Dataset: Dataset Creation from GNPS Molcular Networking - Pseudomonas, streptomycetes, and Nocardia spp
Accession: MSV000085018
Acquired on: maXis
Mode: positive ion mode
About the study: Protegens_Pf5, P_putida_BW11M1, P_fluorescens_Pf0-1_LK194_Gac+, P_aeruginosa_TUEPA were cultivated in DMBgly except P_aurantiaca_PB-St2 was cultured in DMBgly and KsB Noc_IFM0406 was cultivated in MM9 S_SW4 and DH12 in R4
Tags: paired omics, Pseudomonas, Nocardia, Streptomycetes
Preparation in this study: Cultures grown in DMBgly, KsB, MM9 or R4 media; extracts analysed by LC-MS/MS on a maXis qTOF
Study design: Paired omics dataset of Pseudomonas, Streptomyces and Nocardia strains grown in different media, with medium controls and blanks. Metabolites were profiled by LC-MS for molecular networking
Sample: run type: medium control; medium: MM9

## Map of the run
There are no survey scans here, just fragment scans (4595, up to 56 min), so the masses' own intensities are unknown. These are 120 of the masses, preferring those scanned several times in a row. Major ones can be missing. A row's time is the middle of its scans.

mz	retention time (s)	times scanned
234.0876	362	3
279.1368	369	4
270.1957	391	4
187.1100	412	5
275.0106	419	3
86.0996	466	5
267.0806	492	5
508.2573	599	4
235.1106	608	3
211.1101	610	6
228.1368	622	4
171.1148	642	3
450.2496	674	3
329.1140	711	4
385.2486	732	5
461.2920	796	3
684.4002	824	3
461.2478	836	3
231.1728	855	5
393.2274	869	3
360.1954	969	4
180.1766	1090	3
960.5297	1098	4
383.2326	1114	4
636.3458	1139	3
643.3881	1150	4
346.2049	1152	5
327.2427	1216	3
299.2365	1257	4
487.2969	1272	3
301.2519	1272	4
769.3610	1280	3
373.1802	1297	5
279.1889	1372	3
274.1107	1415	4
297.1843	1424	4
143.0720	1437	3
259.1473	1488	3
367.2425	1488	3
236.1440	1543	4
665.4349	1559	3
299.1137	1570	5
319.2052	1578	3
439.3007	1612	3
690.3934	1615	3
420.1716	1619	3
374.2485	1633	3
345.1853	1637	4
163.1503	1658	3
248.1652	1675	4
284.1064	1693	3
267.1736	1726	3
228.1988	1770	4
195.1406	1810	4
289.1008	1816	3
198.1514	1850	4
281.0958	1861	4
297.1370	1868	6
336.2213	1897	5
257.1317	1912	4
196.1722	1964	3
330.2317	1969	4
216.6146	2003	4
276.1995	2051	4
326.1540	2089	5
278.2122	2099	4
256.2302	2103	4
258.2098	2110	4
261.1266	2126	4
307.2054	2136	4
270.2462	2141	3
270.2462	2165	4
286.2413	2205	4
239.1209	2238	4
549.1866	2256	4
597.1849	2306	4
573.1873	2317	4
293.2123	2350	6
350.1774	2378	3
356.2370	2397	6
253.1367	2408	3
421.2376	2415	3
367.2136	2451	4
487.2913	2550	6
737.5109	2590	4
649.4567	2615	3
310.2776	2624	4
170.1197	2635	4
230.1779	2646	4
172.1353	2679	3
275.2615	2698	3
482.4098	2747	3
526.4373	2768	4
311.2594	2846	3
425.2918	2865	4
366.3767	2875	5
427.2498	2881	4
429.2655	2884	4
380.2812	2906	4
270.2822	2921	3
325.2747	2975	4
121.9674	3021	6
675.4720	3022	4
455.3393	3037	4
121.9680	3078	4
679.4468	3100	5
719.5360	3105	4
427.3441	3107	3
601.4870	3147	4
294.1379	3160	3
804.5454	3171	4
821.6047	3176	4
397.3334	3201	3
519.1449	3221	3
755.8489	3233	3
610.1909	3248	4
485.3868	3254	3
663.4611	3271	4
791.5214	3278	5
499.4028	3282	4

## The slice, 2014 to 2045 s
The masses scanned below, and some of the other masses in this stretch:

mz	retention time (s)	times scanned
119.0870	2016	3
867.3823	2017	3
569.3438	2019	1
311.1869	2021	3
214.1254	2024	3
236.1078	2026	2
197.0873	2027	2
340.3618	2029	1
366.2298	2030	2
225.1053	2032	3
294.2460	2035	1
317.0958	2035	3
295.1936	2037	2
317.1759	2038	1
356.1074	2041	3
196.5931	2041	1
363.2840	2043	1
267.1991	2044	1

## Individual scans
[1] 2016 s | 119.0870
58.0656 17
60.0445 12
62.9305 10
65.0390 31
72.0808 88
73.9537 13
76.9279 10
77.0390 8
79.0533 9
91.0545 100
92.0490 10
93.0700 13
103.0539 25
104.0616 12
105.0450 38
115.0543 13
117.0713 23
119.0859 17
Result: Tentative composition C9H11+.

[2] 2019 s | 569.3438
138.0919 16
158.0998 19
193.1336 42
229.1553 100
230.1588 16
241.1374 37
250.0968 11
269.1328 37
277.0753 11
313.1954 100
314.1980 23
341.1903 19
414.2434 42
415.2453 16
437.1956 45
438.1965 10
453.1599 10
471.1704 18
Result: Fragments with one fitting formula: 138.0919 C8H12NO+.

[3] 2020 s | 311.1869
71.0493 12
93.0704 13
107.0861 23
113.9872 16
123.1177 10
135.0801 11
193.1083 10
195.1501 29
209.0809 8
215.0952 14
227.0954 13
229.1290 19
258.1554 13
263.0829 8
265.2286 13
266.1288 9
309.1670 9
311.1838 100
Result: Fragments with one fitting formula: 107.0861 C8H11+, 93.0704 C7H9+, 71.0493 C4H7O+.

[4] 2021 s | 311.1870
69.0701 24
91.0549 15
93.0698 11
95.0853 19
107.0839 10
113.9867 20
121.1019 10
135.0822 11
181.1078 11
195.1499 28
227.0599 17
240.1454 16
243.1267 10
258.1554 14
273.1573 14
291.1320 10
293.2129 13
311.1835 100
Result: Fragments with one fitting formula: 121.1019 C9H13+, 95.0853 C7H11+, 93.0698 C7H9+, 91.0549 C7H7+, 69.0701 C5H9+. Possible markers: 91.0549 (benzyl or tropylium).

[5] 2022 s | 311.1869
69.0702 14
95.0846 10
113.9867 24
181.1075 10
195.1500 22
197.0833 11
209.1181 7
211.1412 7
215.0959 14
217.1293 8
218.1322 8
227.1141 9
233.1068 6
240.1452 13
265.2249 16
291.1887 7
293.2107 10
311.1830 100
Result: Fragments with one fitting formula: 69.0702 C5H9+.

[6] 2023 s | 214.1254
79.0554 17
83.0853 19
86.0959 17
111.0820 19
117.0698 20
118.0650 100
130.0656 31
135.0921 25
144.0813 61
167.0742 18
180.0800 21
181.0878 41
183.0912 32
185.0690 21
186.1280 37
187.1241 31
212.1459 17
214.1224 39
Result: Tentative composition C14H16NO+.
Assigned peaks:
  m/z 83.0853 C6H11+
  m/z 117.0698 C9H9+ (C5H7NO lost)
  m/z 118.0650 C8H8N+ (C6H8O lost)
  m/z 130.0656 C9H8N+ (C5H8O lost)
  m/z 144.0813 C10H10N+ (C4H6O lost)
  m/z 180.0800 C13H10N+
  m/z 181.0878 C13H11N+•
  m/z 186.1280 C13H16N+ (CO lost)
  m/z 214.1224 precursor

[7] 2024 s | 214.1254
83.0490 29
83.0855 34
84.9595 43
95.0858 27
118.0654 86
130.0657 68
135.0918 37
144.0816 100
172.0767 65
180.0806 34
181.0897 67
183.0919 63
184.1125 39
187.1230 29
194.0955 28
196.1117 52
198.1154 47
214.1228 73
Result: Tentative composition C14H16NO+.
Assigned peaks:
  m/z 83.0490 C5H7O+
  m/z 83.0855 C6H11+
  m/z 95.0858 C7H11+
  m/z 118.0654 C8H8N+ (C6H8O lost)
  m/z 130.0657 C9H8N+ (C5H8O lost)
  m/z 144.0816 C10H10N+ (C4H6O lost)
  m/z 172.0767 C11H10NO+ (C3H6 lost)
  m/z 180.0806 C13H10N+
  m/z 181.0897 C13H11N+•
  m/z 184.1125 C13H14N+ (CH2O lost)
  m/z 196.1117 C14H14N+ (H2O lost)
  m/z 214.1228 precursor

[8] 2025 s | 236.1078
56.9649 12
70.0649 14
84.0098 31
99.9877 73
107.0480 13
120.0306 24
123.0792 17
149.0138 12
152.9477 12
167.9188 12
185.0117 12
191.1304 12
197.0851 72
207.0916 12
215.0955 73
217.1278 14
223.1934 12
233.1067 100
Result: Fragments with one fitting formula: 70.0649 C4H8N+.

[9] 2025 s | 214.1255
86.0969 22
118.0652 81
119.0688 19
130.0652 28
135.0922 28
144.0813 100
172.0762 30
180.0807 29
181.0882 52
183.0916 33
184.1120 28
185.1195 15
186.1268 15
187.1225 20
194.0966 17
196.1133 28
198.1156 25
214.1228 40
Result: Tentative composition C14H16NO+.
Assigned peaks:
  m/z 118.0652 C8H8N+ (C6H8O lost)
  m/z 130.0652 C9H8N+ (C5H8O lost)
  m/z 144.0813 C10H10N+ (C4H6O lost)
  m/z 172.0762 C11H10NO+ (C3H6 lost)
  m/z 180.0807 C13H10N+
  m/z 181.0882 C13H11N+•
  m/z 184.1120 C13H14N+ (CH2O lost)
  m/z 185.1195 C13H15N+•
  m/z 196.1133 C14H14N+ (H2O lost)
  m/z 214.1228 precursor

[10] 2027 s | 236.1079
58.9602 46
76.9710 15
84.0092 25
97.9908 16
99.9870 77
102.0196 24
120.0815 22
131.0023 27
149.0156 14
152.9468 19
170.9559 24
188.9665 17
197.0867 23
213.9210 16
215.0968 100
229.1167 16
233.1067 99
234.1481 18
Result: Unknown.

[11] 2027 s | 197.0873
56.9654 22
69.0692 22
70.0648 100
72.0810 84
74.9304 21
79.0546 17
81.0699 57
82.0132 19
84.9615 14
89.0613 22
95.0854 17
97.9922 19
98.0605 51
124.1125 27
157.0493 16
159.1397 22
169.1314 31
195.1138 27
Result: Fragments with one fitting formula: 124.1125 C8H14N+, 70.0648 C4H8N+. Possible markers: 70.0648 (proline immonium).

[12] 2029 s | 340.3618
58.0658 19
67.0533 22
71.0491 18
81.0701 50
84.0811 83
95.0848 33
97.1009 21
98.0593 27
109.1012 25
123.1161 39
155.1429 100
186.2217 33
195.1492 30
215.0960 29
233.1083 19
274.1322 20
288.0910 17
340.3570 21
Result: Ranked ion formulas (unconfirmed): C22H46NO+ 0.33. Fragments with one fitting formula: 109.1012 C8H13+, 97.1009 C7H13+, 84.0811 C5H10N+, 81.0701 C6H9+, 71.0491 C4H7O+, 58.0658 C3H8N+. Possible markers: 84.0811 (lysine or pipecolate immonium).

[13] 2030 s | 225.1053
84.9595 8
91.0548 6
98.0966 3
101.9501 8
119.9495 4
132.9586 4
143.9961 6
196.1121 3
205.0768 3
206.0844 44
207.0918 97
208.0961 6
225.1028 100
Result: Composition C14H13N2O+; not identified further.
Assigned peaks:
  m/z 91.0548 C7H7+
  m/z 206.0844 C14H10N2+•
  m/z 207.0918 C14H11N2+ (H2O lost)
  m/z 225.1028 precursor

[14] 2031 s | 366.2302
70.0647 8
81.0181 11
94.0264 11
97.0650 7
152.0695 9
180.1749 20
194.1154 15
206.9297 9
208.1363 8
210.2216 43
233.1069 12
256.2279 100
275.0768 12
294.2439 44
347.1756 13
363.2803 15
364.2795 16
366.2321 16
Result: Ranked ion formulas (unconfirmed): C20H32NO5+ 0.42. Fragments with one fitting formula: 97.0650 C6H9O+, 70.0647 C4H8N+.

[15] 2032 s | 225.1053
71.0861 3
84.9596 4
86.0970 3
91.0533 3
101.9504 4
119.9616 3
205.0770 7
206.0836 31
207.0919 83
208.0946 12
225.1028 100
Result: Composition C14H13N2O+; not identified further.
Assigned peaks:
  m/z 206.0836 C14H10N2+•
  m/z 207.0919 C14H11N2+ (H2O lost)
  m/z 225.1028 precursor

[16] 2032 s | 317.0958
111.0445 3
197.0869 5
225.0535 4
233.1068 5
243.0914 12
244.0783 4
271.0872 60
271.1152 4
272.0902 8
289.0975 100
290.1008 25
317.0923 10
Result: Likely formula C19H12N2O3 ([M+H]+, ion C19H13N2O3+).
Assigned peaks:
  m/z 233.1068 C16H13N2+ (C3O3 lost)
  m/z 243.0914 C17H11N2+ (C2H2O3 lost)
  m/z 271.0872 C18H11N2O+ (CH2O2 lost)
  m/z 289.0975 C18H13N2O2+ (CO lost)
  m/z 317.0923 precursor
Candidates for C19H12N2O3 [M+H]+, with the chance of each:
  1-benzoyl-9H-pyrido[3,4-b]indole-3-carboxylic acid, O=C(O)c1cc2c([nH]c3ccccc32)c(C(=O)c2ccccc2)n1 0.44
  O=Cc1c2[nH]c3ccc(O)cc3c2cc2[nH]c3ccc(O)cc3c12 0.07
  O=Cc1c2[nH]c3ccc(O)cc3c2cc2[nH]c3c(O)cccc3c12 0.07
  O=Cc1c2[nH]c3c(O)cccc3c2cc2[nH]c3ccc(O)cc3c12 0.05
  something else 0.37

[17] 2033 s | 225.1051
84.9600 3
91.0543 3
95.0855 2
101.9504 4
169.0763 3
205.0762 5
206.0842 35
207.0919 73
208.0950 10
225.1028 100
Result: Composition C14H13N2O+; not identified further.
Assigned peaks:
  m/z 91.0543 C7H7+
  m/z 169.0763 C11H9N2+ (C3H4O lost)
  m/z 206.0842 C14H10N2+•
  m/z 207.0919 C14H11N2+ (H2O lost)
  m/z 225.1028 precursor

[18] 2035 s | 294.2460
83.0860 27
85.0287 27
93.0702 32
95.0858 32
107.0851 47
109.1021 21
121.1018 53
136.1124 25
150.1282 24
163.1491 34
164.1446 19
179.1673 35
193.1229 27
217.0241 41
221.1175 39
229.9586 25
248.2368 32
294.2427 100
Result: Likely formula C18H31NO2 ([M+H]+, ion C18H32NO2+).
Assigned peaks:
  m/z 83.0860 C6H11+
  m/z 85.0287 C4H5O2+
  m/z 93.0702 C7H9+
  m/z 95.0858 C7H11+
  m/z 107.0851 C8H11+
  m/z 109.1021 C8H13+
  m/z 121.1018 C9H13+
  m/z 136.1124 C9H14N+
  m/z 150.1282 C10H16N+
  m/z 163.1491 C12H19+
  m/z 193.1229 C12H17O2+
  m/z 248.2368 C17H30N+ (CH2O2 lost)
  m/z 294.2427 precursor

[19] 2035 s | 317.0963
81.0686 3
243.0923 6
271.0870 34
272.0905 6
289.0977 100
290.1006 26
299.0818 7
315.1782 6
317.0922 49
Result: Likely formula C19H12N2O3 ([M+H]+, ion C19H13N2O3+).
Assigned peaks:
  m/z 243.0923 C17H11N2+ (C2H2O3 lost)
  m/z 271.0870 C18H11N2O+ (CH2O2 lost)
  m/z 289.0977 C18H13N2O2+ (CO lost)
  m/z 299.0818 C19H11N2O2+ (H2O lost)
  m/z 317.0922 precursor
Candidates for C19H12N2O3 [M+H]+, with the chance of each:
  1-benzoyl-9H-pyrido[3,4-b]indole-3-carboxylic acid, O=C(O)c1cc2c([nH]c3ccccc32)c(C(=O)c2ccccc2)n1 0.44
  O=Cc1c2[nH]c3ccc(O)cc3c2cc2[nH]c3ccc(O)cc3c12 0.07
  O=Cc1c2[nH]c3ccc(O)cc3c2cc2[nH]c3c(O)cccc3c12 0.07
  O=Cc1c2[nH]c3c(O)cccc3c2cc2[nH]c3ccc(O)cc3c12 0.05
  something else 0.37

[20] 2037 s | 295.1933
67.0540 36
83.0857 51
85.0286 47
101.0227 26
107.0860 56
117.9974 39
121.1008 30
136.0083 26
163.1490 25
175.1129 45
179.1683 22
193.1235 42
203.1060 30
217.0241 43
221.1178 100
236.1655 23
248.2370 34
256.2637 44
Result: Losses from the precursor: C5H8O4 to 163.1490. Fragments with one fitting formula: 163.1490 C12H19+, 121.1008 C9H13+, 107.0860 C8H11+, 85.0286 C4H5O2+, 83.0857 C6H11+, 67.0540 C5H7+.

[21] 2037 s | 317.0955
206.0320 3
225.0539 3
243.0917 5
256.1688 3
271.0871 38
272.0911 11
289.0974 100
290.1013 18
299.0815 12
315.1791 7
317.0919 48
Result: Ranked ion formulas (unconfirmed): C19H13N2O3+ 0.88. If right, neutral C19H12N2O3, [M+H]+. Assuming C19H13N2O3+: assigned ions: 299.0815 C19H11N2O2+, 289.0974 C18H13N2O2+, 271.0871 C18H11N2O+, 243.0917 C17H11N2+. Losses from the precursor: H2O to 299.0815, CO to 289.0974, CH2O2 to 271.0871.

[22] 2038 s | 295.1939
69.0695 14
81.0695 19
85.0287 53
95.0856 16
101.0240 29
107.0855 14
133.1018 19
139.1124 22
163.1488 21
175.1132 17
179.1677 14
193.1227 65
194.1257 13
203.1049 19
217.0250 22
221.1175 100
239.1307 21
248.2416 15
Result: Likely formula C17H26O4 ([M+H]+, ion C17H27O4+).
Assigned peaks:
  m/z 69.0695 C5H9+
  m/z 81.0695 C6H9+
  m/z 85.0287 C4H5O2+
  m/z 95.0856 C7H11+
  m/z 101.0240 C4H5O3+
  m/z 107.0855 C8H11+
  m/z 133.1018 C10H13+
  m/z 139.1124 C9H15O+
  m/z 163.1488 C12H19+
  m/z 193.1227 C12H17O2+
  m/z 221.1175 C13H17O3+ (C4H10O lost)

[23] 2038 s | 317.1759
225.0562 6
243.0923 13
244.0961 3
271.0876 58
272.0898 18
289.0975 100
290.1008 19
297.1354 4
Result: Elutes with scan 22, and together they fit one molecule, C17H26O4, as [M+H]+ there and [M+Na]+ here. That would make the ion C17H26NaO4+.

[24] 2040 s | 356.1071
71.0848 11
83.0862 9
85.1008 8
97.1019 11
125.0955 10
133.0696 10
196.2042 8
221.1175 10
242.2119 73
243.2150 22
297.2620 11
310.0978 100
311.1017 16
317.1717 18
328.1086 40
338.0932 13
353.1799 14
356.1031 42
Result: Tentative composition C21H14N3O3+.

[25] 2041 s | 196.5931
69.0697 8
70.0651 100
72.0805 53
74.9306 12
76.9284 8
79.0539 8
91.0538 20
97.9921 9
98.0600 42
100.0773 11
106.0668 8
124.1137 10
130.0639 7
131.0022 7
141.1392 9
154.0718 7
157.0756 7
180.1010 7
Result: Unknown.

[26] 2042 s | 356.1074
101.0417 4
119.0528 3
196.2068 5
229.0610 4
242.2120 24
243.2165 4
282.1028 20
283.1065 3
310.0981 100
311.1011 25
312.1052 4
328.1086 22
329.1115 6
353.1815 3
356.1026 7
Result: Losses from the precursor: CO to 328.1086, CH2O2 to 310.0981, C2H2O3 to 282.1028.

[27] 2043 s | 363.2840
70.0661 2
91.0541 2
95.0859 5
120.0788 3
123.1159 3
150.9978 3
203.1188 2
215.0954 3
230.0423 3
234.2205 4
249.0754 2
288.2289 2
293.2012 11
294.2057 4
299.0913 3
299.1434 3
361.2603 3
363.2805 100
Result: Fragments with one fitting formula: 95.0859 C7H11+, 91.0541 C7H7+. Possible markers: 91.0541 (benzyl or tropylium).

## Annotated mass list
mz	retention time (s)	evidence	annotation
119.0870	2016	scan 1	tentatively C9H11+
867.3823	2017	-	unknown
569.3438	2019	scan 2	unknown
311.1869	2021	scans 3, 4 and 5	unknown
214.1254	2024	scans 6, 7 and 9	tentatively C14H16NO+
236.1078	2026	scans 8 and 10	unknown
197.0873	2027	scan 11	unknown
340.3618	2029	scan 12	unknown
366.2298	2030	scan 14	unknown
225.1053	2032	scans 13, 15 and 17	C14H13N2O+
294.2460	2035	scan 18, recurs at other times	probably C18H31NO2 [M+H]+ (perhaps background, or a peak's tail)
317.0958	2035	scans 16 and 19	probably C19H12N2O3 [M+H]+
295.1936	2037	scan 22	probably C17H26O4 [M+H]+
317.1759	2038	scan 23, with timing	probably [M+Na]+ of the molecule that gives 295.1936 (C17H26O4)
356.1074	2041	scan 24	tentatively C21H14N3O3+
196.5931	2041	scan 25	unknown
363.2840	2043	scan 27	unknown
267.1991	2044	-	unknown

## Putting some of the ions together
- At 2037 s, 2 masses probably come from one molecule, C17H26O4: 295.1936 [M+H]+ and 317.1759 [M+Na]+.